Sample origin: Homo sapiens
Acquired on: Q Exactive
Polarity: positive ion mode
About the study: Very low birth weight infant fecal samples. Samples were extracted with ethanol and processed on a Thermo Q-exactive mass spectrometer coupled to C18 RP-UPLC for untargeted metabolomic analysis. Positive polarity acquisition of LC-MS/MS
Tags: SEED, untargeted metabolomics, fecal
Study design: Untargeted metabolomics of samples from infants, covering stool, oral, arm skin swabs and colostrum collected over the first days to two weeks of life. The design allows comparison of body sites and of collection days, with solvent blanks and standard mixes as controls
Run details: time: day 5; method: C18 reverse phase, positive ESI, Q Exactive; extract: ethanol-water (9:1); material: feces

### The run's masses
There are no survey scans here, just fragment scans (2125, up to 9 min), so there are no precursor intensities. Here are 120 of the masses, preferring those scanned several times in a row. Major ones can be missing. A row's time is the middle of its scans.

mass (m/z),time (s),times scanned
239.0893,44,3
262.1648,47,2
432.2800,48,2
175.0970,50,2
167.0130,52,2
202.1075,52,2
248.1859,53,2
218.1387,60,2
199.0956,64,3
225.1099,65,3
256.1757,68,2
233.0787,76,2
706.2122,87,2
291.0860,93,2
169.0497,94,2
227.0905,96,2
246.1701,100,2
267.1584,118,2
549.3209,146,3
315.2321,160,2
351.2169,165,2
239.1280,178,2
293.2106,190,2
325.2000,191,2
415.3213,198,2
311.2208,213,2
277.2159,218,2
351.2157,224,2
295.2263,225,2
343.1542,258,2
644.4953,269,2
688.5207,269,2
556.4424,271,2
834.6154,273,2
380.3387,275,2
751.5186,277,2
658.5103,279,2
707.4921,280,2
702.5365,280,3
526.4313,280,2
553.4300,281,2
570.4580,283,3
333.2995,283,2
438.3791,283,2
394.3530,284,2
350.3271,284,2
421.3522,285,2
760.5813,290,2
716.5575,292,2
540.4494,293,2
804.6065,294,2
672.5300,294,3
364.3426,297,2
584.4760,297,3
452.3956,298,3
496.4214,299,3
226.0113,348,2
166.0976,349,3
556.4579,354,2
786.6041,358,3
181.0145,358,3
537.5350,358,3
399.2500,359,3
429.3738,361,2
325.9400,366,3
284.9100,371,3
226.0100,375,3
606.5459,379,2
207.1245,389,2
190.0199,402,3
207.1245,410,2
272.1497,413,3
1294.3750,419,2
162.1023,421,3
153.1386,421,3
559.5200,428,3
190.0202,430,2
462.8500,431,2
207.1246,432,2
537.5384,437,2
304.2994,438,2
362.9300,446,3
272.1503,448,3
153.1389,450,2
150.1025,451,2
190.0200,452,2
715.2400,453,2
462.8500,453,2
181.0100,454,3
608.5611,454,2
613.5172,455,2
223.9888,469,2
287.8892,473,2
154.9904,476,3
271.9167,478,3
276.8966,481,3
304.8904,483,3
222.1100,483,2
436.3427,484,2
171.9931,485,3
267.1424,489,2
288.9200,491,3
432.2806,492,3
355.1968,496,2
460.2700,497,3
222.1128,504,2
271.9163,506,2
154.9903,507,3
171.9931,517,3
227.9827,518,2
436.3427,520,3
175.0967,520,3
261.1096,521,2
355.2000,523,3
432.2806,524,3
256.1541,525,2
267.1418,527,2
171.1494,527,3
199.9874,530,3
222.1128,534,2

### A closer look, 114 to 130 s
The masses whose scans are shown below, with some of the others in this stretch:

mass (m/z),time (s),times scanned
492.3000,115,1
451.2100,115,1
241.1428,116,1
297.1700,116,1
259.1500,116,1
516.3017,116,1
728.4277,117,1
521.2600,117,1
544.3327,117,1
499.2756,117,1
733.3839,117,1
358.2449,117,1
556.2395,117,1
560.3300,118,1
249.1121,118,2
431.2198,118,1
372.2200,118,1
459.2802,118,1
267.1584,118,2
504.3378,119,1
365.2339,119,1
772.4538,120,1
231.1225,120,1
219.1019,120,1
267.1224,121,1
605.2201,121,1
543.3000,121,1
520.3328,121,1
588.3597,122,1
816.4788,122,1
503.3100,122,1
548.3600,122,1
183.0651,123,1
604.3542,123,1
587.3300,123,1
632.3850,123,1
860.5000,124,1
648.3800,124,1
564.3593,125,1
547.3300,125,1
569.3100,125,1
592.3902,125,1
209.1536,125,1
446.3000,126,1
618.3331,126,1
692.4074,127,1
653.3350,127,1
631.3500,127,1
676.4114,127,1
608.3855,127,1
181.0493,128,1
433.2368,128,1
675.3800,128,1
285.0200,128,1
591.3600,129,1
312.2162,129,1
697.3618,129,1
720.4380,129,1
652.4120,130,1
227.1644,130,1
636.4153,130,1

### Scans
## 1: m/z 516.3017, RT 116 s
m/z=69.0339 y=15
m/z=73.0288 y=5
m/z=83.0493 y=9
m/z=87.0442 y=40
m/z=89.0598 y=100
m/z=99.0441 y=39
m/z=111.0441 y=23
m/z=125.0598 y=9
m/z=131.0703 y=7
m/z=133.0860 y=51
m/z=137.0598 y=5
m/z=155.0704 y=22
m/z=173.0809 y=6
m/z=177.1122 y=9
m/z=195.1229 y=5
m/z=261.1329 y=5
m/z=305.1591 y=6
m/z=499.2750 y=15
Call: Tentative composition C22H46NO12+.
Assigned peaks:
69.0339 C4H5O+
73.0288 C3H5O2+
83.0493 C5H7O+
87.0442 C4H7O2+
89.0598 C4H9O2+
99.0441 C5H7O2+
111.0441 C6H7O2+
125.0598 C7H9O2+
131.0703 C6H11O3+
133.0860 C6H13O3+
137.0598 C8H9O2+
155.0704 C8H11O3+
173.0809 C8H13O4+
177.1122 C8H17O4+
195.1229 C8H19O5+
261.1329 C12H21O6+
499.2750 C22H43O12+ (NH3 lost)
Possible structures for C22H42O12 [M+NH4]+ (probability):
OCCOCCOCCOCCOC1COC2C(OCCOCCOCCOCCO)COC12 0.28
O=C(CCCCC(=O)OCCOCCOCCOCCO)OCCOCCOCCOCCO 0.06
OCCOCCOCCOCCOCCOC1COC2C(OCCOCCOCCO)COC12 (in silico) 0.03
something else 0.63

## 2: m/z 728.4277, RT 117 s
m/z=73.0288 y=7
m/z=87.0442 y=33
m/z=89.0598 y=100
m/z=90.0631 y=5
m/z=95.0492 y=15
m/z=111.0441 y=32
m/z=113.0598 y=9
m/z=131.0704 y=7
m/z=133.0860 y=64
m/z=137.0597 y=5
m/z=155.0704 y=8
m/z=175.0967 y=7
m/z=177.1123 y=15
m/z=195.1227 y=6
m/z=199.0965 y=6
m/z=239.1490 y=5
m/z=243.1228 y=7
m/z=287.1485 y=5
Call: Fragments with one fitting formula: 89.0598 C4H9O2+, 87.0442 C4H7O2+, 73.0288 C3H5O2+. No formula scored well. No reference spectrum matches.

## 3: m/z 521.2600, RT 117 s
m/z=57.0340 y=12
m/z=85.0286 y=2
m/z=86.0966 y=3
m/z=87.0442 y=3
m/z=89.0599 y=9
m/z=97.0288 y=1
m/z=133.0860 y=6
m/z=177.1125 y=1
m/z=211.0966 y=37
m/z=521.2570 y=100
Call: Fragments with one fitting formula: 89.0599 C4H9O2+, 87.0442 C4H7O2+, 86.0966 C5H12N+, 85.0286 C4H5O2+, 57.0340 C3H5O+. No formula scored well. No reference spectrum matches.

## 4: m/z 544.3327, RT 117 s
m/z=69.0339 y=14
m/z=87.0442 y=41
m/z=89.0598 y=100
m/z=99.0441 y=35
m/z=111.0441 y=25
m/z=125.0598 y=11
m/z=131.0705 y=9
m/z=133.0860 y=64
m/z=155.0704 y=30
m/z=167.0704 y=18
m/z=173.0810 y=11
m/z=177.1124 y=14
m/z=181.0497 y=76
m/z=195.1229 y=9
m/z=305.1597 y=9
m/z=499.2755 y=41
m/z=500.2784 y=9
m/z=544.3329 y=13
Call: Tentative composition C24H50NO12+.
Assigned peaks:
69.0339 C4H5O+
87.0442 C4H7O2+
89.0598 C4H9O2+
99.0441 C5H7O2+
111.0441 C6H7O2+
125.0598 C7H9O2+
131.0705 C6H11O3+
133.0860 C6H13O3+
155.0704 C8H11O3+
167.0704 C9H11O3+
173.0810 C8H13O4+
177.1124 C8H17O4+
181.0497 C9H9O4+
195.1229 C8H19O5+
499.2755 C22H43O12+ (C2H7N lost)
544.3329 C24H50NO12+ (precursor)

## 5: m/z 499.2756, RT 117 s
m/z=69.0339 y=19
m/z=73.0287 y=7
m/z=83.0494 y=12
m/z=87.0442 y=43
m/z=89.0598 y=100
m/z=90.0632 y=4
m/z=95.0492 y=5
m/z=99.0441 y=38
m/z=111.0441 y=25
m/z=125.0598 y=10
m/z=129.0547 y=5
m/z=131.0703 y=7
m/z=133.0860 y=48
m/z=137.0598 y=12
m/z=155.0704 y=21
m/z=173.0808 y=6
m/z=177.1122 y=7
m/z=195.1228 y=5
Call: C22H43O12+; most likely C22H42O12 as [M+H]+. No structure assigned.
Assigned peaks:
69.0339 C4H5O+
73.0287 C3H5O2+
83.0494 C5H7O+
87.0442 C4H7O2+
89.0598 C4H9O2+
95.0492 C6H7O+
99.0441 C5H7O2+
111.0441 C6H7O2+
125.0598 C7H9O2+
129.0547 C6H9O3+
131.0703 C6H11O3+
133.0860 C6H13O3+
137.0598 C8H9O2+
155.0704 C8H11O3+
173.0808 C8H13O4+
177.1122 C8H17O4+
195.1228 C8H19O5+
Possible structures for C22H42O12 [M+H]+ (probability):
OCCOCCOCCOCCOC1COC2C(OCCOCCOCCOCCO)COC12 0.43
O=C(CCCCC(=O)OCCOCCOCCOCCO)OCCOCCOCCOCCO 0.11
something else 0.46

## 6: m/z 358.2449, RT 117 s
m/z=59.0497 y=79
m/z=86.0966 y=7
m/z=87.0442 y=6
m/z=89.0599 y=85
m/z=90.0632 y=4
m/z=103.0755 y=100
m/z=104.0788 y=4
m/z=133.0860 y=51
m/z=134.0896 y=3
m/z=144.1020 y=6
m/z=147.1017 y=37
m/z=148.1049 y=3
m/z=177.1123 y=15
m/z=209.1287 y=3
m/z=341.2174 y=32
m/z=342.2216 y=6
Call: Likely COCCOCCOCCOCCOCCOCCOCCO (C15H32O8, [M+NH4]+). Likely class: Organooxygen compounds.
Assigned peaks:
59.0497 C3H7O+
87.0442 C4H7O2+
89.0599 C4H9O2+
103.0755 C5H11O2+ (*CCOCCOC)
133.0860 C6H13O3+
147.1017 C7H15O3+ (*CCOCCOCCOC)
177.1123 C8H17O4+
341.2174 C15H33O8+ (NH3 lost)
Possible structures for C15H32O8 [M+NH4]+ (probability):
COCCOCCOCCOCCOCCOCCOCCO 0.74
something else 0.26

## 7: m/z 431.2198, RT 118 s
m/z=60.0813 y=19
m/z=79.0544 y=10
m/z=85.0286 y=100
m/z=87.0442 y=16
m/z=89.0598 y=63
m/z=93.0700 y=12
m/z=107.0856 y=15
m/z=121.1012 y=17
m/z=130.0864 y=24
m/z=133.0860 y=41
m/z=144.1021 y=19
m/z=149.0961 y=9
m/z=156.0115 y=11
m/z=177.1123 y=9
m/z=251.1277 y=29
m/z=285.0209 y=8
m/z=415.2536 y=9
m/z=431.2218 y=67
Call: Fragments with one fitting formula: 121.1012 C9H13+, 107.0856 C8H11+, 93.0700 C7H9+, 89.0598 C4H9O2+, 87.0442 C4H7O2+, 85.0286 C4H5O2+, 79.0544 C6H7+, 60.0813 C3H10N+. No formula scored well. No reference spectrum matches.

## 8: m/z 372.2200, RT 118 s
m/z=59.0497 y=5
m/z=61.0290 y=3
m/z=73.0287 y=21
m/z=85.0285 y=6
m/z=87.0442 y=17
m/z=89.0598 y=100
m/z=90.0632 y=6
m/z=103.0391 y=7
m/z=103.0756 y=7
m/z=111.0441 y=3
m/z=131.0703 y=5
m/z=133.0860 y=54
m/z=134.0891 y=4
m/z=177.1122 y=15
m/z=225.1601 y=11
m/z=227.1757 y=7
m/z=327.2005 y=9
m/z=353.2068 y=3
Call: C15H34NO9+; most likely C15H30O9 as [M+NH4]+. No structure assigned. Likely class: Carboxylic acids and derivatives. This scan alone may not settle the call.
Assigned peaks:
59.0497 C3H7O+
73.0287 C3H5O2+
85.0285 C4H5O2+
87.0442 C4H7O2+
89.0598 C4H9O2+
103.0391 C4H7O3+
103.0756 C5H11O2+
131.0703 C6H11O3+
133.0860 C6H13O3+
177.1122 C8H17O4+
327.2005 C14H31O8+ (CH3NO lost)
Possible structures for C15H30O9 [M+NH4]+ (probability):
O=COCCOCCOCCOCCOCCOCCOCCO (in silico) 0.18
O=C(O)CCOCCOCCOCCOCCOCCOCCO 0.04
something else 0.78

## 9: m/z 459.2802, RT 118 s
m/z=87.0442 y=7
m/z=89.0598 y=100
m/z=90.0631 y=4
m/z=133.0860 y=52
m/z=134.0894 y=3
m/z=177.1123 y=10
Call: Likely decaethylene glycol, OCCOCCOCCOCCOCCOCCOCCOCCOCCOCCO (C20H42O11, [M+H]+). Likely class: Organooxygen compounds.
Assigned peaks:
87.0442 C4H7O2+
89.0598 C4H9O2+ (*CCOCCO)
133.0860 C6H13O3+ (*CCOCCOCCO)
177.1123 C8H17O4+ (*CCOCCOCCOCCO)
Possible structures for C20H42O11 [M+H]+ (probability):
decaethylene glycol, OCCOCCOCCOCCOCCOCCOCCOCCOCCOCCO 0.78
something else 0.22

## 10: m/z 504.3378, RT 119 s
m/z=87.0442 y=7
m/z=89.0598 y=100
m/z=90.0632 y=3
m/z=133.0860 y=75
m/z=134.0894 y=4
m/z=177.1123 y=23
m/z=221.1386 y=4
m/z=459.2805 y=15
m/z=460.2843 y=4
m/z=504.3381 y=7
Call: Tentatively CCOCCOCCOCCOCCOCCOCCOCCOCCOCCOCCO (C22H46O11, [M+NH4]+). Likely class: Organooxygen compounds.
Assigned peaks:
87.0442 C4H7O2+
89.0598 C4H9O2+
133.0860 C6H13O3+
177.1123 C8H17O4+
459.2805 C20H43O11+ (C2H7N lost)
504.3381 C22H50NO11+ (precursor)
Possible structures for C22H46O11 [M+NH4]+ (probability):
CCOCCOCCOCCOCCOCCOCCOCCOCCOCCOCCO 0.64
OCCOCCOCCOCCOCCCCOCCOCCOCCOCCOCCO 0.03
something else 0.33

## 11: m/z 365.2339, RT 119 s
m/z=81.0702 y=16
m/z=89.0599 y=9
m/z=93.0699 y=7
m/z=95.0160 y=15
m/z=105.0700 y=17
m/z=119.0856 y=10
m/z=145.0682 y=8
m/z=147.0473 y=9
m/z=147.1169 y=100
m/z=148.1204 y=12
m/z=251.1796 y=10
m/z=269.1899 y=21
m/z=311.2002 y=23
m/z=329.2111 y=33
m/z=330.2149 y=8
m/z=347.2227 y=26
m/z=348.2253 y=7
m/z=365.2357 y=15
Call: C21H33O5+; most likely C21H32O5 as [M+H]+. No structure assigned.
Assigned peaks:
81.0702 C6H9+
93.0699 C7H9+
105.0700 C8H9+
119.0856 C9H11+
147.1169 C11H15+
251.1796 C19H23+
269.1899 C19H25O+
311.2002 C21H27O2+ (3 H2O lost)
329.2111 C21H29O3+ (2 H2O lost)
347.2227 C21H31O4+ (H2O lost)
365.2357 C21H33O5+ (precursor)
Possible structures for C21H32O5 [M+H]+ (probability):
CC12CCC(O)CC1=CC=C1C2C(O)CC2(C)C1CCC2(O)C(O)CO 0.20
CC12C(=CC(=O)CC1O)CCC1C2CCC2(C)C1CCC2(O)C(O)CO 0.03
something else 0.77

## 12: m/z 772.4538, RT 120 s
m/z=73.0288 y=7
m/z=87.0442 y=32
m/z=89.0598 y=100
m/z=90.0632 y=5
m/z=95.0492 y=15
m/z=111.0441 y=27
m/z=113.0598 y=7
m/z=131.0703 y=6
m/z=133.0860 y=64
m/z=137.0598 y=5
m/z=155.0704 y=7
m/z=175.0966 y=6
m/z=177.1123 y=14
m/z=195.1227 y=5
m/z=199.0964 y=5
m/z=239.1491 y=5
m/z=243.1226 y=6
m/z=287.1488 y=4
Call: Fragments with one fitting formula: 89.0598 C4H9O2+, 87.0442 C4H7O2+, 73.0288 C3H5O2+. No formula scored well. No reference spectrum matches.

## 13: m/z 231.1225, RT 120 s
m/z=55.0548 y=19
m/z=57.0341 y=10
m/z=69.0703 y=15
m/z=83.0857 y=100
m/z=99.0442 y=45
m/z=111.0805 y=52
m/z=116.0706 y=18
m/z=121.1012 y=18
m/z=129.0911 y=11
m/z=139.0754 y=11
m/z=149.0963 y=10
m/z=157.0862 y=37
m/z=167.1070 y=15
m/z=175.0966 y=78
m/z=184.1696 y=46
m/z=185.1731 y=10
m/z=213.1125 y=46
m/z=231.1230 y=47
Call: C11H19O5+; most likely C11H18O5 as [M+H]+. No structure assigned.
Assigned peaks:
55.0548 C4H7+
57.0341 C3H5O+
69.0703 C5H9+
83.0857 C6H11+
99.0442 C5H7O2+
111.0805 C7H11O+
121.1012 C9H13+
129.0911 C7H13O2+
139.0754 C8H11O2+ (C3H8O3 lost)
149.0963 C10H13O+
157.0862 C8H13O3+ (C3H6O2 lost)
167.1070 C10H15O2+ (CH2O2 + H2O lost)
175.0966 C8H15O4+ (C3H4O lost)
213.1125 C11H17O4+ (H2O lost)
231.1230 C11H19O5+ (precursor)
Possible structures for C11H18O5 [M+H]+ (probability):
8-(oxiran-2-ylmethoxy)-8-oxooctanoic acid, O=C(O)CCCCCCC(=O)OCC1CO1 0.23
something else 0.77

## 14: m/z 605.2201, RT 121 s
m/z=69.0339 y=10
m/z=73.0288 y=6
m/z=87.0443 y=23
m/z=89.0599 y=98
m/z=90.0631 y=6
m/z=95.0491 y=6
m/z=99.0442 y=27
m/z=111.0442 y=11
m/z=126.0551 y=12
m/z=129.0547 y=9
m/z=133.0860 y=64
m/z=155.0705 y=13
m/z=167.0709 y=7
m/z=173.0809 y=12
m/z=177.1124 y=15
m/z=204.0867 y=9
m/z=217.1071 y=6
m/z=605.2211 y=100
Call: [M+Na]+ of C28H38O13; a weak lead is Lyoniresinol 9'-glucoside, COc1cc(C2c3c(cc(OC)c(O)c3OC)CC(CO)C2COC2OC(CO)C(O)C(O)C2O)cc(OC)c1O or something close to it. This scan alone may not settle the call.
Assigned peaks:
69.0339 C4H5O+
73.0288 C3H5O2+
87.0443 C4H7O2+
89.0599 C4H9O2+
95.0491 C6H7O+
99.0442 C5H7O2+
111.0442 C6H7O2+
129.0547 C6H9O3+
133.0860 C6H13O3+
155.0705 C8H11O3+
167.0709 C9H11O3+
173.0809 C8H13O4+
177.1124 C8H17O4+
217.1071 C10H17O5+
605.2211 C28H38NaO13+ (precursor)
Possible structures for C28H38O13 [M+Na]+ (probability):
Lyoniresinol 9'-glucoside, COc1cc(C2c3c(cc(OC)c(O)c3OC)CC(CO)C2COC2OC(CO)C(O)C(O)C2O)cc(OC)c1O 0.23
Lyoniresinol 9-glucoside, COc1cc(C2c3c(cc(OC)c(O)c3OC)CC(COC3OC(CO)C(O)C(O)C3O)C2CO)cc(OC)c1O 0.04
COc1cc(C2c3c(cc(OC)c(O)c3OC)CC(CO)C2C2(OC)OC(CO)C(O)C(O)C2O)cc(OC)c1O 0.03
something else 0.70

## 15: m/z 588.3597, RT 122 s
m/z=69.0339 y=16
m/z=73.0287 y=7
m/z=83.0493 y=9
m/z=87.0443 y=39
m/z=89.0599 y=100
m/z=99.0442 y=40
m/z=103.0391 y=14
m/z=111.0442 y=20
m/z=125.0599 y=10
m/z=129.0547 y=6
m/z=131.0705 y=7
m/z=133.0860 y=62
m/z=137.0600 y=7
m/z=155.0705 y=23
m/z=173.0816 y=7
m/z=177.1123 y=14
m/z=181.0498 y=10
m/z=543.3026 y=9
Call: C26H54NO13+; most likely C26H50O13 as [M+NH4]+. No structure assigned.
Assigned peaks:
69.0339 C4H5O+
73.0287 C3H5O2+
83.0493 C5H7O+
87.0443 C4H7O2+
89.0599 C4H9O2+
99.0442 C5H7O2+
103.0391 C4H7O3+
111.0442 C6H7O2+
125.0599 C7H9O2+
129.0547 C6H9O3+
131.0705 C6H11O3+
133.0860 C6H13O3+
137.0600 C8H9O2+
155.0705 C8H11O3+
173.0816 C8H13O4+
177.1123 C8H17O4+
181.0498 C9H9O4+
543.3026 C24H47O13+ (C2H7N lost)

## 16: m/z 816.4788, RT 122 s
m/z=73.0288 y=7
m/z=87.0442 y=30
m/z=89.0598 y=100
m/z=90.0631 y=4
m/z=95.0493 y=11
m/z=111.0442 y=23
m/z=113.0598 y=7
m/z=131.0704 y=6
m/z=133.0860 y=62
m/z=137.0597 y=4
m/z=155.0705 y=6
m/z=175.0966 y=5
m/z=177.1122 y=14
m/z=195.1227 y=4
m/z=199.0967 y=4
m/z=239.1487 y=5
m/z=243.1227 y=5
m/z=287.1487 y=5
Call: Fragments with one fitting formula: 89.0598 C4H9O2+, 87.0442 C4H7O2+, 73.0288 C3H5O2+. No formula scored well. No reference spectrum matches.

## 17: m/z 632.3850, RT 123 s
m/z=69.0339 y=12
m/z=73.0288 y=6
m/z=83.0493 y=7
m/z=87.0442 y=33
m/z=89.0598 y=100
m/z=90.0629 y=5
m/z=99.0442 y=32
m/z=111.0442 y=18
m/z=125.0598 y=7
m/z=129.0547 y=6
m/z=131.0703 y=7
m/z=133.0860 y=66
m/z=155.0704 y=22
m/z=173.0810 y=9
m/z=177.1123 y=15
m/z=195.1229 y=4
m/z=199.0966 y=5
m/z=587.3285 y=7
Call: Tentative composition C28H58NO14+.
Assigned peaks:
69.0339 C4H5O+
73.0288 C3H5O2+
83.0493 C5H7O+
87.0442 C4H7O2+
89.0598 C4H9O2+
99.0442 C5H7O2+
111.0442 C6H7O2+
125.0598 C7H9O2+
129.0547 C6H9O3+
131.0703 C6H11O3+
133.0860 C6H13O3+
155.0704 C8H11O3+
173.0810 C8H13O4+
177.1123 C8H17O4+
195.1229 C8H19O5+
199.0966 C10H15O4+
587.3285 C26H51O14+ (C2H7N lost)

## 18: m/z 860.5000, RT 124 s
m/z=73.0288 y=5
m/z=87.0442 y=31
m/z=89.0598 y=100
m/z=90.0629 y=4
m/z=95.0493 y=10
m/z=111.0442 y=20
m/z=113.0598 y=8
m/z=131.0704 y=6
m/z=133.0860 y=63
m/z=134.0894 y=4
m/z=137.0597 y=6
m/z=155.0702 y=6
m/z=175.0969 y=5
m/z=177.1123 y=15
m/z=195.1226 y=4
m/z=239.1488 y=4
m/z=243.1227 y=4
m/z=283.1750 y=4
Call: Fragments with one fitting formula: 89.0598 C4H9O2+, 87.0442 C4H7O2+, 73.0288 C3H5O2+. No formula scored well. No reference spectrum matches.

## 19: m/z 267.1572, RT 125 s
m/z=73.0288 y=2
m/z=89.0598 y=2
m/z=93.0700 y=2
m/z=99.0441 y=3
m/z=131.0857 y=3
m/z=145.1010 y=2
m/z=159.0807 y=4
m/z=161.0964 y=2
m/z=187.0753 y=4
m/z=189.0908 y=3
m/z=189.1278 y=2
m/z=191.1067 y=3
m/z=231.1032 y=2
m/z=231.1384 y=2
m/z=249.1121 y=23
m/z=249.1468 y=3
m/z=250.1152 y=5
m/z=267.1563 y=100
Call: Tentative composition C13H24NaO4+. This scan alone may not settle the call.

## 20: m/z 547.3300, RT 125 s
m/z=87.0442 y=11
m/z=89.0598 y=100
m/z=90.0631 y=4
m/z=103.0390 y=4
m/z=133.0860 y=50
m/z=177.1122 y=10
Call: Likely dodecaethylene glycol, OCCOCCOCCOCCOCCOCCOCCOCCOCCOCCOCCOCCO (C24H50O13, [M+H]+). Likely class: Organooxygen compounds.
Assigned peaks:
87.0442 C4H7O2+
89.0598 C4H9O2+ (*CCOCCO)
103.0390 C4H7O3+
133.0860 C6H13O3+ (*CCOCCOCCO)
177.1122 C8H17O4+ (*CCOCCOCCOCCO)
Possible structures for C24H50O13 [M+H]+ (probability):
dodecaethylene glycol, OCCOCCOCCOCCOCCOCCOCCOCCOCCOCCOCCOCCO 0.84
something else 0.16

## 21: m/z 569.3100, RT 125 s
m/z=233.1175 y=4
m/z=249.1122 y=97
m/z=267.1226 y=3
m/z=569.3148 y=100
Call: Comes out with scan 20, and together they fit one molecule, C24H50O13, as [M+H]+ there and [M+Na]+ here. Likely dodecaethylene glycol, OCCOCCOCCOCCOCCOCCOCCOCCOCCOCCOCCOCCO (C24H50O13, [M+Na]+). Likely class: Organooxygen compounds. Another ion of the same compound would help confirm this.
Assigned peaks:
233.1175 C14H17O3+
249.1122 C14H17O4+
569.3148 C24H50NaO13+ (precursor)

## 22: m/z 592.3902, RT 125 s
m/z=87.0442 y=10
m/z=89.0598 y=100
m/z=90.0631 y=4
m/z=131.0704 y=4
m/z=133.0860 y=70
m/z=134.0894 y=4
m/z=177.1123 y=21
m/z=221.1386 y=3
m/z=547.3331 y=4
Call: C26H58NO13+; most likely C26H54O13 as [M+NH4]+. No structure assigned. Likely class: Organooxygen compounds.
Assigned peaks:
87.0442 C4H7O2+
89.0598 C4H9O2+
133.0860 C6H13O3+
177.1123 C8H17O4+
547.3331 C24H51O13+ (C2H7N lost)
Possible structures for C26H54O13 [M+NH4]+ (probability):
CCOCCOCCOCCOCCOCCOCCOCCOCCOCCOCCOCCOCCO 0.43
OCCOCCOCCOCCOCCOCCCCOCCOCCOCCOCCOCCOCCO 0.05
something else 0.52

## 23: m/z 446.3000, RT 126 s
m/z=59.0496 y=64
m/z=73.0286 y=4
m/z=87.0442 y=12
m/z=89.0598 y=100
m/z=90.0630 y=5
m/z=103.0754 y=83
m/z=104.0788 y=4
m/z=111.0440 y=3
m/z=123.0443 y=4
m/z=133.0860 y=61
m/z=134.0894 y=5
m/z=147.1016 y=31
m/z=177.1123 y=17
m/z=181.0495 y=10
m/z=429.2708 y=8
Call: Likely nonaethylene glycol monomethyl ether, COCCOCCOCCOCCOCCOCCOCCOCCOCCO (C19H40O10, [M+NH4]+). Likely class: Organooxygen compounds.
Assigned peaks:
59.0496 C3H7O+
87.0442 C4H7O2+
89.0598 C4H9O2+
103.0754 C5H11O2+ (*CCOCCOC)
133.0860 C6H13O3+
147.1016 C7H15O3+ (*CCOCCOCCOC)
177.1123 C8H17O4+
181.0495 C9H9O4+
429.2708 C19H41O10+ (NH3 lost)
Possible structures for C19H40O10 [M+NH4]+ (probability):
nonaethylene glycol monomethyl ether, COCCOCCOCCOCCOCCOCCOCCOCCOCCO 0.74
something else 0.26

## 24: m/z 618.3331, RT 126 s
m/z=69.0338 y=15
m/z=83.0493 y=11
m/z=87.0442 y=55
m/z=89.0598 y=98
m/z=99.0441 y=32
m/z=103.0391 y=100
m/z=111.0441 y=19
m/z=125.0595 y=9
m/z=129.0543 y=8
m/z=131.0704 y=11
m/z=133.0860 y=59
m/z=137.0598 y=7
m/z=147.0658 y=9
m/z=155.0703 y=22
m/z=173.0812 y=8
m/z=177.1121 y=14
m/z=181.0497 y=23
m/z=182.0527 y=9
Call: C26H52NO15+; most likely C26H48O15 as [M+NH4]+. No structure assigned. Likely class: Furofurans.
Assigned peaks:
69.0338 C4H5O+
83.0493 C5H7O+
87.0442 C4H7O2+
89.0598 C4H9O2+
99.0441 C5H7O2+
103.0391 C4H7O3+
111.0441 C6H7O2+
125.0595 C7H9O2+
129.0543 C6H9O3+
131.0704 C6H11O3+
133.0860 C6H13O3+
137.0598 C8H9O2+
147.0658 C6H11O4+
155.0703 C8H11O3+
173.0812 C8H13O4+
177.1121 C8H17O4+
181.0497 C9H9O4+

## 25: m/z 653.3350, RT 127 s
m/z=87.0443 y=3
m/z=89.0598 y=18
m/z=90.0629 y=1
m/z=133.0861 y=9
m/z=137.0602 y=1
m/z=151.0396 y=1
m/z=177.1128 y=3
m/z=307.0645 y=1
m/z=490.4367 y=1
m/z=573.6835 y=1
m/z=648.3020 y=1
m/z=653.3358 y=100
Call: C28H54NaO15+; most likely C28H54O15 as [M+Na]+. No structure assigned. Another ion of the same compound would help confirm this.
Assigned peaks:
87.0443 C4H7O2+
89.0598 C4H9O2+
133.0861 C6H13O3+
177.1128 C8H17O4+
653.3358 C28H54NaO15+ (precursor)

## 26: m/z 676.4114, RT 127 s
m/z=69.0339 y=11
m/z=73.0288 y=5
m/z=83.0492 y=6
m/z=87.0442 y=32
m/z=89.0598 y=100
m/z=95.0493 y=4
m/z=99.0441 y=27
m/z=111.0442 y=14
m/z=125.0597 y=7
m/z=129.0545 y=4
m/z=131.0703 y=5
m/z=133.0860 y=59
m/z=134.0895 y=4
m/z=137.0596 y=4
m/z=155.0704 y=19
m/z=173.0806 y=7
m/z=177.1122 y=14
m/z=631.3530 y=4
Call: Tentative composition C30H62NO15+.
Assigned peaks:
69.0339 C4H5O+
73.0288 C3H5O2+
83.0492 C5H7O+
87.0442 C4H7O2+
89.0598 C4H9O2+
95.0493 C6H7O+
99.0441 C5H7O2+
111.0442 C6H7O2+
125.0597 C7H9O2+
131.0703 C6H11O3+
133.0860 C6H13O3+
137.0596 C8H9O2+
155.0704 C8H11O3+
173.0806 C8H13O4+
177.1122 C8H17O4+
Possible structures for C30H58O15 [M+NH4]+ (probability):
CCOCCOCCOCCOCCOCCOC1COC2C(OCCOCCOCCOCCOCCOCCO)COC12 (in silico) 0.12
something else 0.88

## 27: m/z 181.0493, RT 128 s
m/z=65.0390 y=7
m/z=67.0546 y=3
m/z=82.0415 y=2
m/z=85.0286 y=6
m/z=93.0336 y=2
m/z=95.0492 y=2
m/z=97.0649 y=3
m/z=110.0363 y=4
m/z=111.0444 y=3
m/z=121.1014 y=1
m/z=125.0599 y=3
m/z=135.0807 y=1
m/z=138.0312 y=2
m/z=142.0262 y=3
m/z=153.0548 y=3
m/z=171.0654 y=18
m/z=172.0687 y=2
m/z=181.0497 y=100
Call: Tentatively Syringic acid, COc1cc(C(=O)O)cc(OC)c1O (C9H10O5, [M+H-H2O]+).
Assigned peaks:
65.0390 C5H5+
67.0546 C5H7+
85.0286 C4H5O2+ (C5H4O2 lost)
93.0336 C6H5O+ (C3H4O3 lost)
95.0492 C6H7O+ (C3H2O3 lost)
97.0649 C6H9O+ (C3O3 lost)
110.0363 C6H6O2+•
111.0444 C6H7O2+ (C3H2O2 lost)
125.0599 C7H9O2+ (C2O2 lost)
138.0312 C7H6O3+•
142.0262 C6H6O4+•
153.0548 C8H9O3+ (CO lost)
181.0497 C9H9O4+ (precursor)
Possible structures for C9H10O5 [M+H-H2O]+ (probability):
Syringic acid, COc1cc(C(=O)O)cc(OC)c1O 0.56
3-Hydroxy-4,5-dimethoxybenzoic acid, COc1cc(C(=O)O)cc(O)c1OC 0.05
something else 0.39

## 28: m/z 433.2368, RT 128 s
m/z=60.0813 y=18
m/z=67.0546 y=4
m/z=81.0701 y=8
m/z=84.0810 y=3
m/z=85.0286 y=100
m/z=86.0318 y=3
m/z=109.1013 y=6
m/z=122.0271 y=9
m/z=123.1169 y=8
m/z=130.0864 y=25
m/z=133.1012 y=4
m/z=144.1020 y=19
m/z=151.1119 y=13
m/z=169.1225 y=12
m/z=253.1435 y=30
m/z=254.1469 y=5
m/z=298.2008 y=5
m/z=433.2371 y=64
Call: C20H37N2O6S+; most likely C20H36N2O6S as [M+H]+. No structure assigned.
Assigned peaks:
60.0813 C3H10N+
81.0701 C6H9+
85.0286 C4H5O2+
109.1013 C8H13+
122.0271 C3H8NO2S+
123.1169 C9H15+
130.0864 C6H12NO2+
133.1012 C10H13+
144.1020 C7H14NO2+
151.1119 C10H15O+
169.1225 C10H17O2+
253.1435 C14H21O4+
298.2008 C16H28NO4+
433.2371 C20H37N2O6S+ (precursor)
Possible structures for C20H36N2O6S [M+H]+ (probability):
CCCCCC=CC(CC(=O)OC(CC(=O)[O-])C[N+](C)(C)C)SCC(N)C(=O)O (in silico) 0.14
CCCCCC=CC(CC(=O)OC(CCC(=O)[O-])[N+](C)(C)C)SCC(N)C(=O)O (in silico) 0.03
something else 0.83

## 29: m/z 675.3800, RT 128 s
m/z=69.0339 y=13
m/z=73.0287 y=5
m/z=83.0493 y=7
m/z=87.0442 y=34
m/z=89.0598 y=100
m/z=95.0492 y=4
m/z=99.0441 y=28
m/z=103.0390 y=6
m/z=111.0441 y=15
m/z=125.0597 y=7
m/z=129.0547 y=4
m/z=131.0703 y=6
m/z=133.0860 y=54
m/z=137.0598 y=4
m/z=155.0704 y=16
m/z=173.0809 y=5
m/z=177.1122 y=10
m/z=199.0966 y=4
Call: Tentative composition C30H59O16+.
Assigned peaks:
69.0339 C4H5O+
73.0287 C3H5O2+
83.0493 C5H7O+
87.0442 C4H7O2+
89.0598 C4H9O2+
99.0441 C5H7O2+
103.0390 C4H7O3+
111.0441 C6H7O2+
125.0597 C7H9O2+
131.0703 C6H11O3+
133.0860 C6H13O3+
155.0704 C8H11O3+
173.0809 C8H13O4+
177.1122 C8H17O4+

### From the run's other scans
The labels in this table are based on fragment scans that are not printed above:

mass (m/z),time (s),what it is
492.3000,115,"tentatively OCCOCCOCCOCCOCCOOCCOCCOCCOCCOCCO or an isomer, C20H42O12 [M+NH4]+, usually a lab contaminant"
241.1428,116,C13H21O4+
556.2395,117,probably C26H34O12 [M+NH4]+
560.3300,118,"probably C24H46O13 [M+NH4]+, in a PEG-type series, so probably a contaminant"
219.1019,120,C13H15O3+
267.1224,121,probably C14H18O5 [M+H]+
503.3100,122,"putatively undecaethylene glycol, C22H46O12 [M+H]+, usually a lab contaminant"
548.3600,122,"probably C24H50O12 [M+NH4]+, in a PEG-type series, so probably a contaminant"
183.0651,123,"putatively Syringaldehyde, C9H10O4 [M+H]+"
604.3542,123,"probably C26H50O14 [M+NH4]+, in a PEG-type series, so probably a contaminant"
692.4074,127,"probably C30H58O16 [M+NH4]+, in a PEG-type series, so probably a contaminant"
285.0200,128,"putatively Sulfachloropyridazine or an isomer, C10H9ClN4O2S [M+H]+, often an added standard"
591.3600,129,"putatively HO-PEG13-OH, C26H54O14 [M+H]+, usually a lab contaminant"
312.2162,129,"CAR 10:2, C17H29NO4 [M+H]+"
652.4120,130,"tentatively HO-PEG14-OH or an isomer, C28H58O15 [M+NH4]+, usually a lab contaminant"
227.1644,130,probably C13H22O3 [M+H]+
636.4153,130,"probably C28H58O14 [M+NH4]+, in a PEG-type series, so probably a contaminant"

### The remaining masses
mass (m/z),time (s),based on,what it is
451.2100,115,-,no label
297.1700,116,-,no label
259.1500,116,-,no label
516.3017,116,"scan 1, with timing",probably [M+NH4]+ of the molecule that gives 499.2756 (C22H42O12)
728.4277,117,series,"likely a PEG-type polymer or detergent, one of a series 44.026 Da apart in neutral mass"
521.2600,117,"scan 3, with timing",probably [M+Na]+ of the molecule that gives 499.2756 (C22H42O12)
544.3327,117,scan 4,"tentatively C24H50NO12+, in a PEG-type series, so probably a contaminant"
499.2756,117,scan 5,probably C22H42O12 [M+H]+
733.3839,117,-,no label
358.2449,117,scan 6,"likely COCCOCCOCCOCCOCCOCCOCCO, C15H32O8 [M+NH4]+, usually a lab contaminant"
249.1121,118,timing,probably [M+H-H2O]+ of the molecule that gives 267.1224 (C14H18O5)
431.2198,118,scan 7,no label
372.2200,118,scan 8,probably C15H30O9 [M+NH4]+
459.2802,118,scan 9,"likely decaethylene glycol, C20H42O11 [M+H]+, usually a lab contaminant"
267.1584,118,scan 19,tentatively C13H24NaO4+
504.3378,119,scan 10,"tentatively CCOCCOCCOCCOCCOCCOCCOCCOCCOCCOCCO, C22H46O11 [M+NH4]+, usually a lab contaminant"
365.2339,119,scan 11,probably C21H32O5 [M+H]+
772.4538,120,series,"likely a PEG-type polymer or detergent, one of a series 44.026 Da apart in neutral mass"
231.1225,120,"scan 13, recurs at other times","probably C11H18O5 [M+H]+ (perhaps background, or a peak's tail)"
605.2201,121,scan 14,"tentatively Lyoniresinol 9'-glucoside or an isomer, C28H38O13 [M+Na]+"
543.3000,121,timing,"probably [M+H]+ of the molecule that gives 560.3300 (C24H46O13), in a PEG-type series, so probably a contaminant"
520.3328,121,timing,"probably [M+NH4]+ of the molecule that gives 503.3100 (putatively undecaethylene glycol), usually a lab contaminant"
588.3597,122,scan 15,"probably C26H50O13 [M+NH4]+, in a PEG-type series, so probably a contaminant"
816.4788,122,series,"likely a PEG-type polymer or detergent, one of a series 44.026 Da apart in neutral mass"
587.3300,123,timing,"probably [M+H]+ of the molecule that gives 604.3542 (C26H50O14), in a PEG-type series, so probably a contaminant"
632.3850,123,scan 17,"tentatively C28H58NO14+, in a PEG-type series, so probably a contaminant"
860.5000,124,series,"likely a PEG-type polymer or detergent, one of a series 44.026 Da apart in neutral mass"
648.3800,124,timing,"probably [M+NH4]+ of the molecule that gives 653.3350 (C28H54O15), in a PEG-type series, so probably a contaminant"
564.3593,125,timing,"probably [M+NH4]+ of the molecule that gives 547.3300 (likely dodecaethylene glycol), usually a lab contaminant"
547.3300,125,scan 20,"likely dodecaethylene glycol, C24H50O13 [M+H]+, usually a lab contaminant"
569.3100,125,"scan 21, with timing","probably [M+Na]+ of the molecule that gives 547.3300 (likely dodecaethylene glycol), usually a lab contaminant"
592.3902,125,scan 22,"probably C26H54O13 [M+NH4]+, in a PEG-type series, so probably a contaminant"
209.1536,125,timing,probably [M+H-H2O]+ of the molecule that gives 227.1644 (C13H22O3)
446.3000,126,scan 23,"likely nonaethylene glycol monomethyl ether, C19H40O10 [M+NH4]+, usually a lab contaminant"
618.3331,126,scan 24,probably C26H48O15 [M+NH4]+
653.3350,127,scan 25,"probably C28H54O15 [M+Na]+, in a PEG-type series, so probably a contaminant"
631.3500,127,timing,"probably [M+H]+ of the molecule that gives 653.3350 (C28H54O15), in a PEG-type series, so probably a contaminant"
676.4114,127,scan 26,"tentatively C30H62NO15+, in a PEG-type series, so probably a contaminant"
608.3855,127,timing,"probably [M+NH4]+ of the molecule that gives 591.3600 (putatively HO-PEG13-OH), usually a lab contaminant"
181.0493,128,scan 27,"tentatively Syringic acid, C9H10O5 [M+H-H2O]+"
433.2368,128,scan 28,probably C20H36N2O6S [M+H]+
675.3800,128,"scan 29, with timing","probably [M+H]+ of the molecule that gives 692.4074 (C30H58O16), in a PEG-type series, so probably a contaminant"
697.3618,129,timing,"probably [M+Na]+ of the molecule that gives 692.4074 (C30H58O16), in a PEG-type series, so probably a contaminant"
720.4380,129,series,"likely a PEG-type polymer or detergent, one of a series 44.026 Da apart in neutral mass"

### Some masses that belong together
- At 117 s, 3 masses probably come from one molecule, C22H42O12: 499.2756 [M+H]+, 521.2600 [M+Na]+ and 516.3017 [M+NH4]+.
- At 118 s, 2 masses probably come from one molecule, C24H46O13, in a PEG-type series, so probably a contaminant: 560.3300 [M+NH4]+ and 543.3000 [M+H]+.
- At 121 s, 2 masses probably come from one molecule, C14H18O5: 267.1224 [M+H]+ and 249.1121 [M+H-H2O]+.
- At 122 s, 2 masses probably come from one molecule, putatively undecaethylene glycol (C22H46O12), usually a lab contaminant: 503.3100 [M+H]+ and 520.3328 [M+NH4]+.
- At 123 s, 2 masses probably come from one molecule, C26H50O14, in a PEG-type series, so probably a contaminant: 604.3542 [M+NH4]+ and 587.3300 [M+H]+.
- At 125 s, 3 masses probably come from one molecule, likely dodecaethylene glycol (C24H50O13), usually a lab contaminant: 547.3300 [M+H]+, 569.3100 [M+Na]+ and 564.3593 [M+NH4]+.
- At 127 s, 3 masses probably come from one molecule, C30H58O16, in a PEG-type series, so probably a contaminant: 692.4074 [M+NH4]+, 675.3800 [M+H]+ and 697.3618 [M+Na]+.
- At 127 s, 3 masses probably come from one molecule, C28H54O15, in a PEG-type series, so probably a contaminant: 653.3350 [M+Na]+, 631.3500 [M+H]+ and 648.3800 [M+NH4]+.
- At 129 s, 2 masses probably come from one molecule, putatively HO-PEG13-OH (C26H54O14), usually a lab contaminant: 591.3600 [M+H]+ and 608.3855 [M+NH4]+.
- At 130 s, 2 masses probably come from one molecule, C13H22O3: 227.1644 [M+H]+ and 209.1536 [M+H-H2O]+.